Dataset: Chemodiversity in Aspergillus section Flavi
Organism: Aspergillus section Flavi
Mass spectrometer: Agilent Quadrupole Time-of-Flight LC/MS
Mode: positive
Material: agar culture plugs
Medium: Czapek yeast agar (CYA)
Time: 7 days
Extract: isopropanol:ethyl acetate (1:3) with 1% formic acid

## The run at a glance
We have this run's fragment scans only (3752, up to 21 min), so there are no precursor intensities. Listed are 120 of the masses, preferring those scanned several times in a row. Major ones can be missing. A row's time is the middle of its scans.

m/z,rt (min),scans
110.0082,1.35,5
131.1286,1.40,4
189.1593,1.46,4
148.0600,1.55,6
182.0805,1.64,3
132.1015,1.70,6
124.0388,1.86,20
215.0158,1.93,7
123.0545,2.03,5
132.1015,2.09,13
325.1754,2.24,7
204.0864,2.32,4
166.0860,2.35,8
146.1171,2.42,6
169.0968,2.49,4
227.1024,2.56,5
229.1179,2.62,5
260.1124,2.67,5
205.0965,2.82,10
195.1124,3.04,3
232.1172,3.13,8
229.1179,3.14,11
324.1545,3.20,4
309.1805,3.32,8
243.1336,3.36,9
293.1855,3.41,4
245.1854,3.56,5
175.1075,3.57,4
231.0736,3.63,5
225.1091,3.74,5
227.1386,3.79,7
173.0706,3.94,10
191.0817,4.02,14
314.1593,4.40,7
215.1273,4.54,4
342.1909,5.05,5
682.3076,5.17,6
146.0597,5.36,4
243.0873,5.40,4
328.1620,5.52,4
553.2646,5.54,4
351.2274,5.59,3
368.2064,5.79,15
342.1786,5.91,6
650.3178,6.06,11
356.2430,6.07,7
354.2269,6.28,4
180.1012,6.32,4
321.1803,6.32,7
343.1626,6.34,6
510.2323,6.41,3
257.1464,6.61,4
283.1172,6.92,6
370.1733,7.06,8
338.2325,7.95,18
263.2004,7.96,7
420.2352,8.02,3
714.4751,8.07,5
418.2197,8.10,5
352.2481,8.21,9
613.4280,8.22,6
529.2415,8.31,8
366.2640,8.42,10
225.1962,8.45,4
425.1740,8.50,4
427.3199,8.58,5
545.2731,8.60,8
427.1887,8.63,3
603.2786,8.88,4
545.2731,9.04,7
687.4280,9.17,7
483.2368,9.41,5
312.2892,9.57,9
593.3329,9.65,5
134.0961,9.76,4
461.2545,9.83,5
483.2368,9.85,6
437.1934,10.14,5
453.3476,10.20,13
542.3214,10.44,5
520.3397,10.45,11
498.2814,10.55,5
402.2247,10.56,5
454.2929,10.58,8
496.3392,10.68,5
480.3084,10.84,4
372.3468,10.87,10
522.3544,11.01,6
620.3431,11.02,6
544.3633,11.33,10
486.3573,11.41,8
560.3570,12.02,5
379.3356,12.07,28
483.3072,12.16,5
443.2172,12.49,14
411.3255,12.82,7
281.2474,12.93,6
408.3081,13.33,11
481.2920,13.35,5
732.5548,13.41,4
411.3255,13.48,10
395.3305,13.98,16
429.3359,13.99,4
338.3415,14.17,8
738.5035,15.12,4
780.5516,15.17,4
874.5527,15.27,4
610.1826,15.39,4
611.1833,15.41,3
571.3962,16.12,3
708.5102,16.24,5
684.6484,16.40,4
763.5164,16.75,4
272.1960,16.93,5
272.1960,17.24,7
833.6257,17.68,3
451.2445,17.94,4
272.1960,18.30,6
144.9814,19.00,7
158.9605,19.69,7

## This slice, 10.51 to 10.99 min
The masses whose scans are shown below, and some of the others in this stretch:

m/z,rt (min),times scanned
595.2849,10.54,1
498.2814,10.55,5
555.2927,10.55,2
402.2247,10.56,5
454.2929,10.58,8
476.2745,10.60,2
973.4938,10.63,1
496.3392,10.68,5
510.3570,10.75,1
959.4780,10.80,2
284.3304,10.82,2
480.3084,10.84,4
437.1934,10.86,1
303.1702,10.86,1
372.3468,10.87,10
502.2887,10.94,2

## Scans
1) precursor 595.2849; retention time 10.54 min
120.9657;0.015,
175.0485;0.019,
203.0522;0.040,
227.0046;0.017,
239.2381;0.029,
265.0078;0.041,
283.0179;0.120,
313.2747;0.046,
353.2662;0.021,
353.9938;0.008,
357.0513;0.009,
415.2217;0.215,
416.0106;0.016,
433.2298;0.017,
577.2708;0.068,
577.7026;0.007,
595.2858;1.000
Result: Likely the lipid LPI 16:0 (C25H49O12P, [M+Na]+). (p = 0.80).
Peak assignments:
595.2858: precursor
577.2708: C25H47NaO11P+ (loss of H2O)
433.2298: C19H39NaO7P+
415.2217: C19H37NaO6P+
313.2747: C19H37O3+
283.0179: C6H13NaO9P+
265.0078: C6H11NaO8P+
203.0522: C6H12NaO6+
175.0485: C5H13NaO3P+

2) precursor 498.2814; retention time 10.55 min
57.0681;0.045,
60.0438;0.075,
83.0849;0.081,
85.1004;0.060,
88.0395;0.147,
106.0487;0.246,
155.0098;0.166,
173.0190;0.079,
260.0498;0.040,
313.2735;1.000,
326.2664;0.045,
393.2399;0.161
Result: Likely the lipid LPS 16:0 (C22H44NO9P, [M+H]+). (p = 0.76).
Peak assignments:
393.2399: C19H38O6P+
326.2664: C19H36NO3+
313.2735: C19H37O3+
155.0098: C3H8O5P+
106.0487: C3H8NO3+
88.0395: C3H6NO2+
85.1004: C6H13+
83.0849: C6H11+
60.0438: C2H6NO+

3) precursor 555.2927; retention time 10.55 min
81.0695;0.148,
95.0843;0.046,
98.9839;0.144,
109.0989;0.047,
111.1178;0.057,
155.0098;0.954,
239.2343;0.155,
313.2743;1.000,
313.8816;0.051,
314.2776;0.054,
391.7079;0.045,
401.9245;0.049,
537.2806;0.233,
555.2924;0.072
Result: Likely the lipid LPI 16:0 (C25H49O12P, [M+H-H2O]+). (p = 0.80).
Peak assignments:
555.2924: precursor
537.2806: C25H46O10P+ (loss of H2O)
313.2743: C19H37O3+
155.0098: C3H8O5P+
98.9839: H4O4P+
95.0843: C7H11+
81.0695: C6H9+

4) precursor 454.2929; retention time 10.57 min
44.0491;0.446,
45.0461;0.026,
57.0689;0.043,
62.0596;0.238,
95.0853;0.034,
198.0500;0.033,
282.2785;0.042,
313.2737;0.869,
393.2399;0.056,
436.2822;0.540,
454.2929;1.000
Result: [M+H]+ of LPE 16:0, C21H44NO7P (rule-based lipid annotation). Branching and the place of the chain on the backbone are not determined.
Peak assignments:
454.2929: precursor
436.2822: C21H43NO6P+ (loss of H2O)
393.2399: C19H38O6P+ (loss of C2H7NO)
313.2737: C19H37O3+
282.2785: C18H36NO+
62.0596: C2H8NO+
57.0689: C4H9+
44.0491: C2H6N+

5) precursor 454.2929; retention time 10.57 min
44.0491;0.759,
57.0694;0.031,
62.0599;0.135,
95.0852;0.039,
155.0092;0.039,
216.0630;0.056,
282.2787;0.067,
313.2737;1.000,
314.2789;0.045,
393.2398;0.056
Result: LPE 16:0, C21H44NO7P, [M+H]+; lysophosphatidylethanolamine by its class-specific fragments.
Peak assignments:
393.2398: C19H38O6P+ (loss of C2H7NO)
313.2737: C19H37O3+
282.2787: C18H36NO+
216.0630: C5H15NO6P+
62.0599: C2H8NO+
44.0491: C2H6N+

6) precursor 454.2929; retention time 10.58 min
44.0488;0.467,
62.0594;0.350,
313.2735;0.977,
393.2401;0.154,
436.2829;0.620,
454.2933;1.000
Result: Lipid: LPE 16:0 (C21H44NO7P, [M+H]+).
Peak assignments:
454.2933: precursor
436.2829: C21H43NO6P+ (loss of H2O)
393.2401: C19H38O6P+ (loss of C2H7NO)
313.2735: C19H37O3+
62.0594: C2H8NO+
44.0488: C2H6N+

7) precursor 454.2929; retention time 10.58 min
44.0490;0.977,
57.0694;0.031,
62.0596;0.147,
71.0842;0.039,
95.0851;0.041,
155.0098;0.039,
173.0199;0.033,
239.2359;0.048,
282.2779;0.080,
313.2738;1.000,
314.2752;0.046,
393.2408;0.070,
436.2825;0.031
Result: Level 3: LPE 16:0 | C21H44NO7P | [M+H]+.
Peak assignments:
393.2408: C19H38O6P+ (loss of C2H7NO)
313.2738: C19H37O3+
282.2779: C18H36NO+
239.2359: C16H31O+
95.0851: C7H11+
62.0596: C2H8NO+
44.0490: C2H6N+

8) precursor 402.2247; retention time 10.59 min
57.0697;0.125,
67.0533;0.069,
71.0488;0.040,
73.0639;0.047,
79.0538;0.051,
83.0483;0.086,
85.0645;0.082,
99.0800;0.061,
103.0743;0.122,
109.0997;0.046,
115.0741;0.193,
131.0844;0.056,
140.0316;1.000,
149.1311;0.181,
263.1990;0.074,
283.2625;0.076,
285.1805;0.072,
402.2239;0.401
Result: Tentative formulas, best first: C21H33NNaO5+ 0.08. Low-mass fragments fit 149.1311 C11H17+, 131.0844 C10H11+, 79.0538 C6H7+, 67.0533 C5H7+, 57.0697 C4H9+.

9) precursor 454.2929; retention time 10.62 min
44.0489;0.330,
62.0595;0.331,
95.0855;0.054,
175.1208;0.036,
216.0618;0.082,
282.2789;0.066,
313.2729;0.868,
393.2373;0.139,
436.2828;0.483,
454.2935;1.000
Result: LPE 16:0, C21H44NO7P, [M+H]+; lysophosphatidylethanolamine by its class-specific fragments. The spectrum gives chain length, not branching or attachment site.
Peak assignments:
454.2935: precursor
436.2828: C21H43NO6P+ (loss of H2O)
393.2373: C19H38O6P+ (loss of C2H7NO)
313.2729: C19H37O3+
282.2789: C18H36NO+
216.0618: C5H15NO6P+
95.0855: C7H11+
62.0595: C2H8NO+
44.0489: C2H6N+

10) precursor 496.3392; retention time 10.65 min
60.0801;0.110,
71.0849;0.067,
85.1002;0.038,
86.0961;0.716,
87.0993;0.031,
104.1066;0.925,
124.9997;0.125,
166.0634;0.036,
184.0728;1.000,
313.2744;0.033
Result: Fragments are those of a lysophosphatidylcholine. Mass fits LPC 16:0, C24H50NO7P, as [M+H]+. The spectrum gives chain length, not branching or attachment site.
Peak assignments:
184.0728: C5H15NO4P+
124.9997: C2H6O4P+
104.1066: C5H14NO+
86.0961: C5H12N+
71.0849: C5H11+
60.0801: C3H10N+

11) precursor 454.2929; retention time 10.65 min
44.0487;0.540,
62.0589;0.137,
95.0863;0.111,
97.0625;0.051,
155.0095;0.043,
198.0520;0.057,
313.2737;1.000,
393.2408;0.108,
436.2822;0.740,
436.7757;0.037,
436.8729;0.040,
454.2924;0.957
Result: LPE 16:0, C21H44NO7P, [M+H]+; lysophosphatidylethanolamine by its class-specific fragments.
Peak assignments:
454.2924: precursor
436.2822: C21H43NO6P+ (loss of H2O)
393.2408: C19H38O6P+ (loss of C2H7NO)
313.2737: C19H37O3+
198.0520: C5H13NO5P+
155.0095: C3H8O5P+
62.0589: C2H8NO+
44.0487: C2H6N+

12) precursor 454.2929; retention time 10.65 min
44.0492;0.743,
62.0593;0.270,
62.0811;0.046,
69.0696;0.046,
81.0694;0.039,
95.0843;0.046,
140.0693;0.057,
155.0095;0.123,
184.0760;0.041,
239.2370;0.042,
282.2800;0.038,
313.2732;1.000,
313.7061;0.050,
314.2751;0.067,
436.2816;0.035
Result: [M+H]+ of LPE 16:0, C21H44NO7P (rule-based lipid annotation).
Peak assignments:
313.2732: C19H37O3+
239.2370: C16H31O+
155.0095: C3H8O5P+
140.0693: C7H10NO2+
69.0696: C5H9+
62.0593: C2H8NO+
44.0492: C2H6N+

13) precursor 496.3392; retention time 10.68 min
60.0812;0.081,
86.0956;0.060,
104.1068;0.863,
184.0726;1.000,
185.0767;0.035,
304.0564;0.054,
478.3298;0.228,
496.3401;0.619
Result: Level 3: LPC 16:0 | C24H50NO7P | [M+H]+.
Peak assignments:
496.3401: precursor
478.3298: C24H49NO6P+ (loss of H2O)
184.0726: C5H15NO4P+
104.1068: C5H14NO+
86.0956: C5H12N+
60.0812: C3H10N+

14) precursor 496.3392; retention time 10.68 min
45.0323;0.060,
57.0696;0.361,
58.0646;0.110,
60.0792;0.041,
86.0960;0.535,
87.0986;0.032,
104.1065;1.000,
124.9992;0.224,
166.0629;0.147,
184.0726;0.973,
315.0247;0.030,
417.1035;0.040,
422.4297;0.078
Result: [M+H]+ of LPC 16:0, C24H50NO7P (rule-based lipid annotation).
Peak assignments:
184.0726: C5H15NO4P+
166.0629: C5H13NO3P+
124.9992: C2H6O4P+
104.1065: C5H14NO+
86.0960: C5H12N+
58.0646: C3H8N+
57.0696: C4H9+

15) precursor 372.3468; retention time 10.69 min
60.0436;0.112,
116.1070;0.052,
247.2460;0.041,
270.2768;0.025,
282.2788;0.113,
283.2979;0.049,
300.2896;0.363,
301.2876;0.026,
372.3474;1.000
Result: Ion formula probably C22H46NO3+. (p = 0.74).
Peak assignments:
372.3474: precursor
301.2876: C22H37+
300.2896: C18H38NO2+ (loss of C4H8O)
283.2979: C19H39O+ (loss of C3H7NO2)
282.2788: C18H36NO+ (loss of C4H10O2)
270.2768: C17H36NO+
116.1070: C6H14NO+
60.0436: C2H6NO+

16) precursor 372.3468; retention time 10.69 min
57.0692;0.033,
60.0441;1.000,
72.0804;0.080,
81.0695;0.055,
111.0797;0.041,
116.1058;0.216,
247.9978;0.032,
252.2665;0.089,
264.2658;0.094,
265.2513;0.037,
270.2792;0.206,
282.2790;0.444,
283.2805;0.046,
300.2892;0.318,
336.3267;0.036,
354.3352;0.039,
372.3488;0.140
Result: C22H46NO3+; most likely C22H45NO3 as [M+H]+. No structure assigned. (p = 0.79).
Peak assignments:
372.3488: precursor
300.2892: C18H38NO2+ (loss of C4H8O)
282.2790: C18H36NO+ (loss of C4H10O2)
270.2792: C17H36NO+
252.2665: C17H34N+
116.1058: C6H14NO+
111.0797: C7H11O+
81.0695: C6H9+
72.0804: C4H10N+
60.0441: C2H6NO+

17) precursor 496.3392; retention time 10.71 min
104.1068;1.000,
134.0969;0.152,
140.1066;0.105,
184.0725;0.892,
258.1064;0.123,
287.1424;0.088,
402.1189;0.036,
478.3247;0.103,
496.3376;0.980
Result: lysophosphatidylcholine; LPC 16:0; C24H50NO7P; [M+H]+.
Peak assignments:
496.3376: precursor
184.0725: C5H15NO4P+
140.1066: C8H14NO+
134.0969: C9H12N+
104.1068: C5H14NO+

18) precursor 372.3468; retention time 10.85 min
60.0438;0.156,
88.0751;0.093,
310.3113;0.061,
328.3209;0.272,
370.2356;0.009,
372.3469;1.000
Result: Ion formula probably C22H46NO3+. (p = 0.75).
Peak assignments:
372.3469: precursor
328.3209: C20H42NO2+ (loss of C2H4O)
310.3113: C20H40NO+ (loss of C2H6O2)
88.0751: C4H10NO+
60.0438: C2H6NO+

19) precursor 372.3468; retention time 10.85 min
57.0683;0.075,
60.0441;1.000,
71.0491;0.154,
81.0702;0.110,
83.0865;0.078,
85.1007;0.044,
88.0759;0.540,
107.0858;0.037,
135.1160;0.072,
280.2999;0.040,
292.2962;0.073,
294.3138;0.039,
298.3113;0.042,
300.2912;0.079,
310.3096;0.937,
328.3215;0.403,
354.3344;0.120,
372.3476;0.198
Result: Ion formula probably C22H46NO3+. (p = 0.75).
Peak assignments:
372.3476: precursor
354.3344: C22H44NO2+ (loss of H2O)
328.3215: C20H42NO2+ (loss of C2H4O)
310.3096: C20H40NO+ (loss of C2H6O2)
298.3113: C19H40NO+ (loss of C3H6O2)
280.2999: C19H38N+ (loss of C3H8O3)
135.1160: C10H15+
88.0759: C4H10NO+
85.1007: C6H13+
81.0702: C6H9+
71.0491: C4H7O+
60.0441: C2H6NO+

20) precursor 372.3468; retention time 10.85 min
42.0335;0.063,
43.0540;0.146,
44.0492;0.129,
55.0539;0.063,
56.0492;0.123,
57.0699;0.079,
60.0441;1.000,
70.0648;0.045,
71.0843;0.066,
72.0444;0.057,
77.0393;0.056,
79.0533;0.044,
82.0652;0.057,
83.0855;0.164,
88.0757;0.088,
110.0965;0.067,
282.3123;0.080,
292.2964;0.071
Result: C22H46NO3+; most likely C22H45NO3 as [M+H]+. No structure assigned. (p = 0.92).
Peak assignments:
110.0965: C7H12N+
88.0757: C4H10NO+
83.0855: C6H11+
82.0652: C5H8N+
79.0533: C6H7+
77.0393: C6H5+
72.0444: C3H6NO+
71.0843: C5H11+
70.0648: C4H8N+
60.0441: C2H6NO+
57.0699: C4H9+
56.0492: C3H6N+
55.0539: C4H7+
44.0492: C2H6N+
43.0540: C3H7+
42.0335: C2H4N+

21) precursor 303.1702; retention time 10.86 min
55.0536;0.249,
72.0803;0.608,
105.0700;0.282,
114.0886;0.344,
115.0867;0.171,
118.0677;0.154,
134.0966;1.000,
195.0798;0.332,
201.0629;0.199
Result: Ion formula C17H23N2O3+; adduct and structure open. (p = 0.94).
Peak assignments:
195.0798: C14H11O+
134.0966: C9H12N+
115.0867: C5H11N2O+
105.0700: C8H9+
72.0803: C4H10N+
55.0536: C4H7+

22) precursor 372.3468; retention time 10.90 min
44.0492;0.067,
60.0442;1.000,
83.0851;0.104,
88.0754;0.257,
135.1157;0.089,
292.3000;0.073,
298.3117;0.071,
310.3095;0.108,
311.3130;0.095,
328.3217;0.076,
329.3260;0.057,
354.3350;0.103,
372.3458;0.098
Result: Ion formula probably C22H46NO3+. (p = 0.75).
Peak assignments:
372.3458: precursor
354.3350: C22H44NO2+ (loss of H2O)
328.3217: C20H42NO2+ (loss of C2H4O)
310.3095: C20H40NO+ (loss of C2H6O2)
292.3000: C20H38N+
135.1157: C10H15+
88.0754: C4H10NO+
83.0851: C6H11+
60.0442: C2H6NO+
44.0492: C2H6N+

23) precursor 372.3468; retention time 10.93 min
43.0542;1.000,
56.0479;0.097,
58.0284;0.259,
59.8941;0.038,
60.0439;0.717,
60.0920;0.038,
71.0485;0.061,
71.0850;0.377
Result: Ion formula probably C22H46NO3+. (p = 0.81).
Peak assignments:
71.0850: C5H11+
71.0485: C4H7O+
60.0439: C2H6NO+
58.0284: C2H4NO+
43.0542: C3H7+

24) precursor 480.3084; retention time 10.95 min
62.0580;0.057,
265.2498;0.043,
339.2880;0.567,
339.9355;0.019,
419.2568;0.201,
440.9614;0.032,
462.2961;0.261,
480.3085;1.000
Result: [M+H]+ of LPE 18:1, C23H46NO7P (rule-based lipid annotation).
Peak assignments:
480.3085: precursor
462.2961: C23H45NO6P+ (loss of H2O)
419.2568: C21H40O6P+ (loss of C2H7NO)
339.2880: C21H39O3+

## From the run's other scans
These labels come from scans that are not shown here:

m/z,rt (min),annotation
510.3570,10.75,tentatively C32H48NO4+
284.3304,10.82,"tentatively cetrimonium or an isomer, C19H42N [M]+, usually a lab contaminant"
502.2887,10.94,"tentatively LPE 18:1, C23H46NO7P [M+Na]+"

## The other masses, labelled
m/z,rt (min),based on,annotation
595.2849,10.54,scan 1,"likely LPI 16:0, C25H49O12P [M+Na]+"
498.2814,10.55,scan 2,"likely LPS 16:0, C22H44NO9P [M+H]+"
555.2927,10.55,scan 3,"likely LPI 16:0, C25H49O12P [M+H-H2O]+"
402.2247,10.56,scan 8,unlabelled
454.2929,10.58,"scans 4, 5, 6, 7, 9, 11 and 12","LPE 16:0, C21H44NO7P [M+H]+"
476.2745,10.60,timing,probably [M+Na]+ of the molecule that gives 454.2929 (LPE 16:0)
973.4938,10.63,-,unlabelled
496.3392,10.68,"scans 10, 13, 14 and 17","LPC 16:0, C24H50NO7P [M+H]+"
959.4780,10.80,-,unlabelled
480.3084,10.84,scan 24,"LPE 18:1, C23H46NO7P [M+H]+"
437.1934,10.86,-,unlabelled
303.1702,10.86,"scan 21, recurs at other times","C17H23N2O3+ (perhaps background, or a peak's tail)"
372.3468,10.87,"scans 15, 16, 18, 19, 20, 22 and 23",probably C22H45NO3 [M+H]+

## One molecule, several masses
- At 10.58 min, 2 masses probably come from one molecule, LPE 16:0 (C21H44NO7P): 454.2929 [M+H]+ and 476.2745 [M+Na]+.